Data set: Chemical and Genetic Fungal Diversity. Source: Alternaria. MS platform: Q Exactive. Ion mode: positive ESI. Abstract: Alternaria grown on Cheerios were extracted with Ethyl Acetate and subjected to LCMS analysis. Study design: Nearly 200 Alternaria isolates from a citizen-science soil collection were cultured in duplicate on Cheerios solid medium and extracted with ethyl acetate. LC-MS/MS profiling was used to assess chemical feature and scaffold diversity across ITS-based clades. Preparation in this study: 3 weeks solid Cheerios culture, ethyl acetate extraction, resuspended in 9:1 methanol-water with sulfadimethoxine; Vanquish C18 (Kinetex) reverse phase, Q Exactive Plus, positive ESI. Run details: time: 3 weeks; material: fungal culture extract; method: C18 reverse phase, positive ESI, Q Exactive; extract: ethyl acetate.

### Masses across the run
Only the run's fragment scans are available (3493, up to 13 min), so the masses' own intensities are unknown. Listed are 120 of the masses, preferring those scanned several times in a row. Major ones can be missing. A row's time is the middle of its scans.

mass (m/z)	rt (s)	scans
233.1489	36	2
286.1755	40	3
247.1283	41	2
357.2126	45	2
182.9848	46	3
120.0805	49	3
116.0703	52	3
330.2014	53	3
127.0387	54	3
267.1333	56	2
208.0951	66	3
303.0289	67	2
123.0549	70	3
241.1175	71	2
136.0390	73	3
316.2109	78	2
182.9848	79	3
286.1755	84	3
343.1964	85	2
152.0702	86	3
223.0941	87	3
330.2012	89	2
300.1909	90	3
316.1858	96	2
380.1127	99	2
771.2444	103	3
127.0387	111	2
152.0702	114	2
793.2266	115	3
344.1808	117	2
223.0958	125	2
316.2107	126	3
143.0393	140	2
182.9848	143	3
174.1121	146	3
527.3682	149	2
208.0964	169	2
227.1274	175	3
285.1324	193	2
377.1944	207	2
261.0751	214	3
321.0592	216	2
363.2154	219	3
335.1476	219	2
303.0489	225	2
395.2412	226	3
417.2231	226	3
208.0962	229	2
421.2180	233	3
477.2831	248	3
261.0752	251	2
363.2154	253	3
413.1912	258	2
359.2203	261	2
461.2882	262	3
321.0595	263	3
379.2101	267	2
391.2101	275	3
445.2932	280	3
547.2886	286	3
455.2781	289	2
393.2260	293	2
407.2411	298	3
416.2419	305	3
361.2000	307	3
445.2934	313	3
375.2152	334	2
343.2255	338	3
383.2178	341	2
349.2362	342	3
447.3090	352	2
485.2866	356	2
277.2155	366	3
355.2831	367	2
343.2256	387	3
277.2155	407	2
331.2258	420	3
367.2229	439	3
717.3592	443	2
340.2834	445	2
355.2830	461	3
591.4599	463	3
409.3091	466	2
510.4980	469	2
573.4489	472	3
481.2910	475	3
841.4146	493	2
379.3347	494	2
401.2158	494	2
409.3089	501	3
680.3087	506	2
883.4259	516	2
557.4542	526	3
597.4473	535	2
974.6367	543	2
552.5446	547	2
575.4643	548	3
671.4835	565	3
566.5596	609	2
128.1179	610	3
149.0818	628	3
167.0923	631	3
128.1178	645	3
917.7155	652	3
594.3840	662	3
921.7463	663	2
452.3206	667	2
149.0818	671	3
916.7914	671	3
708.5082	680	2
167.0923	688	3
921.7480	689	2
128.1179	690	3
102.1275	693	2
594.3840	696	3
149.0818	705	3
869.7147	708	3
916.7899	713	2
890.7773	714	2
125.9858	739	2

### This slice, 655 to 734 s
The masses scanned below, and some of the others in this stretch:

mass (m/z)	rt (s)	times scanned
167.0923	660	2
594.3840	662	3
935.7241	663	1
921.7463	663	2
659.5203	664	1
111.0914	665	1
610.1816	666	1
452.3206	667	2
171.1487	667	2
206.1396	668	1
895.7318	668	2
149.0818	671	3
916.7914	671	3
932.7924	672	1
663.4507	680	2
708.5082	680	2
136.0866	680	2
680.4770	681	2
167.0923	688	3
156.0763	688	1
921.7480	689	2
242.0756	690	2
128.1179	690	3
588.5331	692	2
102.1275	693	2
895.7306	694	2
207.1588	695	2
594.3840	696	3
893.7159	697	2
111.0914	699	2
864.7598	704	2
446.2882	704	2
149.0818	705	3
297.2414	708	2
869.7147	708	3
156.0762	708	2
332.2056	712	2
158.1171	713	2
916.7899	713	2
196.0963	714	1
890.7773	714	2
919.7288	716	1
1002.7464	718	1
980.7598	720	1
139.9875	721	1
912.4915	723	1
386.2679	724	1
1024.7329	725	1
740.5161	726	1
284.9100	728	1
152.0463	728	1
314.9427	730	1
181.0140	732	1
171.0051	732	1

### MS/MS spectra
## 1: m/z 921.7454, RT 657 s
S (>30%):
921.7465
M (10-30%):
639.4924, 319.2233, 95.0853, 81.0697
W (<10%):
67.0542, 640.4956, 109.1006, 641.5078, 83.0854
Tentative composition C57H102NaO7+.
Assigned peaks:
  67.0542 C5H7+
  81.0697 C6H9+
  83.0854 C6H11+
  95.0853 C7H11+
  109.1006 C8H13+
  319.2233 C18H32NaO3+
  639.4924 C39H68NaO5+
  641.5078 C39H70NaO5+
  921.7465 precursor

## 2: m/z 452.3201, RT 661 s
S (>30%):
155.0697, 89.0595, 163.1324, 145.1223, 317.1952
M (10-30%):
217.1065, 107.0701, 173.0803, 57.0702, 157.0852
Tentatively Bis[2-(2-butoxyethoxy)ethyl] hexandioate, CCCCOCCOCCOC(=O)CCCCC(=O)OCCOCCOCCCC (C22H42O8, [M+NH4]+). (p = 0.70).
Ranked candidates for C22H42O8 [M+NH4]+:
  Bis[2-(2-butoxyethoxy)ethyl] hexandioate, CCCCOCCOCCOC(=O)CCCCC(=O)OCCOCCOCCCC, p=70%
  bis[2-(2-butoxyethoxy)ethyl] 2-propylpropanedioate, CCCCOCCOCCOC(=O)C(CCC)C(=O)OCCOCCOCCCC, p=3%
  none of these, p=27%
Assigned peaks:
  57.0702 C4H9+
  89.0595 C4H9O2+
  107.0701 C4H11O3+
  145.1223 C8H17O2+
  155.0697 C8H11O3+
  157.0852 C8H13O3+
  163.1324 C8H19O3+
  173.0803 C8H13O4+
  217.1065 C10H17O5+

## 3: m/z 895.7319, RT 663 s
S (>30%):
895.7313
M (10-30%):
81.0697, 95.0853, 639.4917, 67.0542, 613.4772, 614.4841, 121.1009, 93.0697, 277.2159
Tentative composition C55H100NaO7+.
Assigned peaks:
  67.0542 C5H7+
  81.0697 C6H9+
  93.0697 C7H9+
  95.0853 C7H11+
  121.1009 C9H13+
  277.2159 C18H29O2+
  613.4772 C37H66NaO5+
  895.7313 precursor

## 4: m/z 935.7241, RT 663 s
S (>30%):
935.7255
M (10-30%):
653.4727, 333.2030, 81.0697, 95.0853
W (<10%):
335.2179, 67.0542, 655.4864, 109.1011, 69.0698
Tentative composition C57H100NaO8+.
Assigned peaks:
  67.0542 C5H7+
  69.0698 C5H9+
  81.0697 C6H9+
  95.0853 C7H11+
  109.1011 C8H13+
  333.2030 C18H30NaO4+
  335.2179 C18H32NaO4+
  653.4727 C39H66NaO6+
  935.7255 precursor

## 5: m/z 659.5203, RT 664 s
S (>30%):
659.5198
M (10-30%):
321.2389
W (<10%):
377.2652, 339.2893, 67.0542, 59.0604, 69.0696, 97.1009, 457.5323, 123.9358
C39H72NaO6+; most likely C39H72O6 as [M+Na]+. No structure assigned. (p = 0.94).
Ranked candidates for C39H72O6 [M+Na]+:
  CCCCCCC(O)CC=CCCCCCCCC(=O)OCCCOC(=O)CCCCCCCC=CCC(O)CCCCCC, p=11%
  CCCCCCC(O)CC=CCCCCCCCC(=O)OCC(C)OC(=O)CCCCCCCC=CCC(O)CCCCCC, p=6%
  none of these, p=83%
Assigned peaks:
  67.0542 C5H7+
  69.0696 C5H9+
  97.1009 C7H13+
  321.2389 C18H34NaO3+
  339.2893 C21H39O3+
  377.2652 C21H38NaO4+
  659.5198 precursor

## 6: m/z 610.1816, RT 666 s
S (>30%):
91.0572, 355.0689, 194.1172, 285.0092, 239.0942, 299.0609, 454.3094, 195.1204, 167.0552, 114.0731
Reads as siloxane background ion. This scan alone may not settle the call. (p = 0.93)

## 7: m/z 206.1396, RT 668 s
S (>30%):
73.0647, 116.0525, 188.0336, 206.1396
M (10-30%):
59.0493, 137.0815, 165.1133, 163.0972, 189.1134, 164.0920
Tentative composition C10H16N5+. This ion alone may not settle the call.

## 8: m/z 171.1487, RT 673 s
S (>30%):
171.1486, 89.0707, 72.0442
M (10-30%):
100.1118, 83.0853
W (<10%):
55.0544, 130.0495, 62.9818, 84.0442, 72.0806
C9H19N2O+; most likely C9H18N2O as [M+H]+. No structure assigned. (p = 0.88).
Ranked candidates for C9H18N2O [M+H]+:
  3-Cyclohexyl-1,1-dimethylurea, CN(C)C(=O)NC1CCCCC1, p=27%
  none of these, p=73%
Assigned peaks:
  72.0442 C3H6NO+ loss of C6H13N
  83.0853 C6H11+ loss of C3H8N2O
  89.0707 C3H9N2O+ loss of C6H10
  100.1118 C6H14N+ loss of C3H5NO
  171.1486 precursor

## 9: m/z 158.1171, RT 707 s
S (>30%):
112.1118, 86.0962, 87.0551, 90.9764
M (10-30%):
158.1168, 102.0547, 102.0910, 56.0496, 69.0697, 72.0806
C8H16NO2+; most likely C8H15NO2 as [M+H]+. No structure assigned. (p = 0.84).
Ranked candidates for C8H15NO2 [M+H]+:
  2-(ethenylamino)-4-methylpentanoic acid, C=CNC(CC(C)C)C(=O)O, p=12%
  2-methyl-4-(2-methylpropyl)-1,3-oxazolidin-5-one, CC(C)CC1NC(C)OC1=O, p=4%
  none of these, p=84%
Assigned peaks:
  56.0496 C3H6N+
  69.0697 C5H9+ loss of C3H7NO2
  72.0806 C4H10N+ loss of C4H6O2
  86.0962 C5H12N+ loss of C3H4O2
  102.0547 C4H8NO2+ loss of C4H8
  102.0910 C5H12NO+ loss of C3H4O
  112.1118 C7H14N+ loss of CH2O2
  158.1168 precursor

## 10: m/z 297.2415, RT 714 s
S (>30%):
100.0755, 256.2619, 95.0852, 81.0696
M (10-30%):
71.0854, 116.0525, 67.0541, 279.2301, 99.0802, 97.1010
C18H33O3+; most likely C18H32O3 as [M+H]+. No structure assigned.

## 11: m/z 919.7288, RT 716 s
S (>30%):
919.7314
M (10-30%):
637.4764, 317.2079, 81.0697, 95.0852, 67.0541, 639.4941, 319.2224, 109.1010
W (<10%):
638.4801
C57H100NaO7+; most likely C57H100O7 as [M+Na]+. No structure assigned. (p = 0.75).
Assigned peaks:
  67.0541 C5H7+
  81.0697 C6H9+
  95.0852 C7H11+
  109.1010 C8H13+
  317.2079 C18H30NaO3+
  319.2224 C18H32NaO3+
  637.4764 C39H66NaO5+
  639.4941 C39H68NaO5+
  919.7314 precursor

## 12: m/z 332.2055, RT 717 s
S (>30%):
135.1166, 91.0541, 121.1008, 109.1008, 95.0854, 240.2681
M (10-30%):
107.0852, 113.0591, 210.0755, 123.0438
Tentative composition C16H30NO6+. (p = 0.81).
Assigned peaks:
  91.0541 C7H7+
  95.0854 C7H11+
  107.0852 C8H11+
  109.1008 C8H13+
  113.0591 C6H9O2+
  121.1008 C9H13+
  123.0438 C7H7O2+
  135.1166 C10H15+

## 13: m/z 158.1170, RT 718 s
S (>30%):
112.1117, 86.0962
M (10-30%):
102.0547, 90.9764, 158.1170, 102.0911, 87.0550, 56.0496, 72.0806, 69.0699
C8H16NO2+; most likely C8H15NO2 as [M+H]+. No structure assigned. (p = 0.87).
Ranked candidates for C8H15NO2 [M+H]+:
  2-(ethenylamino)-4-methylpentanoic acid, C=CNC(CC(C)C)C(=O)O, p=13%
  2-methyl-4-(2-methylpropyl)-1,3-oxazolidin-5-one, CC(C)CC1NC(C)OC1=O, p=12%
  none of these, p=75%
Assigned peaks:
  56.0496 C3H6N+
  69.0699 C5H9+ loss of C3H7NO2
  72.0806 C4H10N+ loss of C4H6O2
  86.0962 C5H12N+ loss of C3H4O2
  102.0547 C4H8NO2+ loss of C4H8
  102.0911 C5H12NO+ loss of C3H4O
  112.1117 C7H14N+ loss of CH2O2
  158.1170 precursor

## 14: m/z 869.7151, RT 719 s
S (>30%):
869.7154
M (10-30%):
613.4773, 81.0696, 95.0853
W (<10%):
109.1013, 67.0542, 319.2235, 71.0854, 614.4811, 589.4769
Tentative composition C53H98NaO7+.
Assigned peaks:
  67.0542 C5H7+
  71.0854 C5H11+
  81.0696 C6H9+
  95.0853 C7H11+
  109.1013 C8H13+
  319.2235 C18H32NaO3+
  589.4769 C35H66NaO5+
  613.4773 C37H66NaO5+
  869.7154 precursor

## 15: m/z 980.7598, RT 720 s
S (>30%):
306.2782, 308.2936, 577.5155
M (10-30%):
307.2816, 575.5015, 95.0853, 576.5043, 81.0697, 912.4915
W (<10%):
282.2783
Small ions: 95.0853 C7H11+, 81.0697 C6H9+. Formula: undetermined. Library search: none.

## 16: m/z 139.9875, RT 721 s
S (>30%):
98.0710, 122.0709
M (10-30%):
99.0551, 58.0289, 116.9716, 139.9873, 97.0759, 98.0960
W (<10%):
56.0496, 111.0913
Reads as inorganic or metal-containing ion. This scan alone may not settle the call. (p = 0.77)

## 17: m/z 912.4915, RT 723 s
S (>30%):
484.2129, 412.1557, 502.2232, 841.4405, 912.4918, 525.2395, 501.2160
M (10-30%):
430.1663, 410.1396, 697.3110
Formula: undetermined. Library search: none.

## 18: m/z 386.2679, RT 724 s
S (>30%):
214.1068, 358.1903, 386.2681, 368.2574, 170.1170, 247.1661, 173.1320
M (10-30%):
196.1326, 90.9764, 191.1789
C24H36NO3+; most likely C24H35NO3 as [M+H]+. No structure assigned.

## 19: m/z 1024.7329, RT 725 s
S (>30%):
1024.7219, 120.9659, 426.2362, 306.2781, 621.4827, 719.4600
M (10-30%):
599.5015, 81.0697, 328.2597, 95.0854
C59H104NNaO9P+; most likely C59H104NO9P as [M+Na]+. No structure assigned. (p = 0.73).
Ranked candidates for C59H104NO9P [M+Na]+:
  CCC=CCC=CCC=CCCCCCCCC(=O)OC(COC(=O)CCCCCCCC=CCCCCCCCC)COP(=O)(O)OCCNC(=O)CCCCCCCC=CCC=CCCCCC, p=10%
  none of these, p=90%
Assigned peaks:
  81.0697 C6H9+
  95.0854 C7H11+
  306.2781 C20H36NO+
  328.2597 C20H35NNaO+
  426.2362 C20H38NNaO5P+
  599.5015 C39H67O4+
  719.4600 C39H69NaO8P+
  1024.7219 precursor

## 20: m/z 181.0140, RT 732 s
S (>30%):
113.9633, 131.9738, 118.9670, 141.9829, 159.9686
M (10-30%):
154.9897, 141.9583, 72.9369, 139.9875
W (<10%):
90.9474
Reads as inorganic or metal-containing ion. (p = 0.80)

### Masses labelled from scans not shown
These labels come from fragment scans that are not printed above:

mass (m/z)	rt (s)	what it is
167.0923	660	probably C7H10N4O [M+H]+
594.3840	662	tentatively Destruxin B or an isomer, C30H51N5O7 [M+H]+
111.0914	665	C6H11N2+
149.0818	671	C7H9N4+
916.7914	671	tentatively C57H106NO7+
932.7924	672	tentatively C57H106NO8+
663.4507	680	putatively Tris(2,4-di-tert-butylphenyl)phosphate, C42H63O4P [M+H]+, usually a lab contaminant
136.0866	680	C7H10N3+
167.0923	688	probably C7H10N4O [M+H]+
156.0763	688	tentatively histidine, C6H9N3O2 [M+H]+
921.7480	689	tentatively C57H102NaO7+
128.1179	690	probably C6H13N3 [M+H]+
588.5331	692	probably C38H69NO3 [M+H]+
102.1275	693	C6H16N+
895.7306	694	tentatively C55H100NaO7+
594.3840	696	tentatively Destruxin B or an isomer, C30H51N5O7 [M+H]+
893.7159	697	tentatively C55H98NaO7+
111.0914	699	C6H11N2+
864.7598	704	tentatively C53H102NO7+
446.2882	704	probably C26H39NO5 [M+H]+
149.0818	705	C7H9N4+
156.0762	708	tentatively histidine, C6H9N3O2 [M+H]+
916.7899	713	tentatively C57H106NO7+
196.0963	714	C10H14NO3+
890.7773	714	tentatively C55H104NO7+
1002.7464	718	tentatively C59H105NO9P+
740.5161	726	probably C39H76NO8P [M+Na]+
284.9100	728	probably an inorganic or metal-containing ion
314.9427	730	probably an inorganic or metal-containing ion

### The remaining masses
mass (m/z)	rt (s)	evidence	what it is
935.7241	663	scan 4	tentatively C57H100NaO8+
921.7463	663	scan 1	tentatively C57H102NaO7+
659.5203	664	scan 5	probably C39H72O6 [M+Na]+
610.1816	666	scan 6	probably a siloxane background ion
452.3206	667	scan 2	tentatively Bis[2-(2-butoxyethoxy)ethyl] hexandioate, C22H42O8 [M+NH4]+, usually a lab contaminant
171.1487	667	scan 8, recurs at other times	probably C9H18N2O [M+H]+ (perhaps background, or a peak's tail)
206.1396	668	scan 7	tentatively C10H16N5+
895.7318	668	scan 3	tentatively C55H100NaO7+
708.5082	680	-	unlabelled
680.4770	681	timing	probably [M+NH4]+ of the molecule that gives 663.4507 (putatively Tris(2,4-di-tert-butylphenyl)phosphate), usually a lab contaminant
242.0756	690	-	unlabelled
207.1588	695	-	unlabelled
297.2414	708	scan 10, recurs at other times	probably C18H32O3 [M+H]+ (perhaps background, or a peak's tail)
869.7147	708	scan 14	tentatively C53H98NaO7+
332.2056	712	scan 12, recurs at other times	tentatively C16H30NO6+ (perhaps background, or a peak's tail)
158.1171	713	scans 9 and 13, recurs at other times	probably C8H15NO2 [M+H]+ (perhaps background, or a peak's tail)
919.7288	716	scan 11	probably C57H100O7 [M+Na]+
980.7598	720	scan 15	unlabelled
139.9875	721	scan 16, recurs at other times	probably an inorganic or metal-containing ion (perhaps background, or a peak's tail)
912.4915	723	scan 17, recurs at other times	unlabelled (perhaps background, or a peak's tail)
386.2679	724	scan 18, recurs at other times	probably C24H35NO3 [M+H]+ (perhaps background, or a peak's tail)
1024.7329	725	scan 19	probably C59H104NO9P [M+Na]+
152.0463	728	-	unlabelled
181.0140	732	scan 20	probably an inorganic or metal-containing ion
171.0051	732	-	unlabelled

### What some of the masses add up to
- At 680 s, 2 masses probably come from one molecule, putatively Tris(2,4-di-tert-butylphenyl)phosphate (C42H63O4P), usually a lab contaminant: 663.4507 [M+H]+ and 680.4770 [M+NH4]+.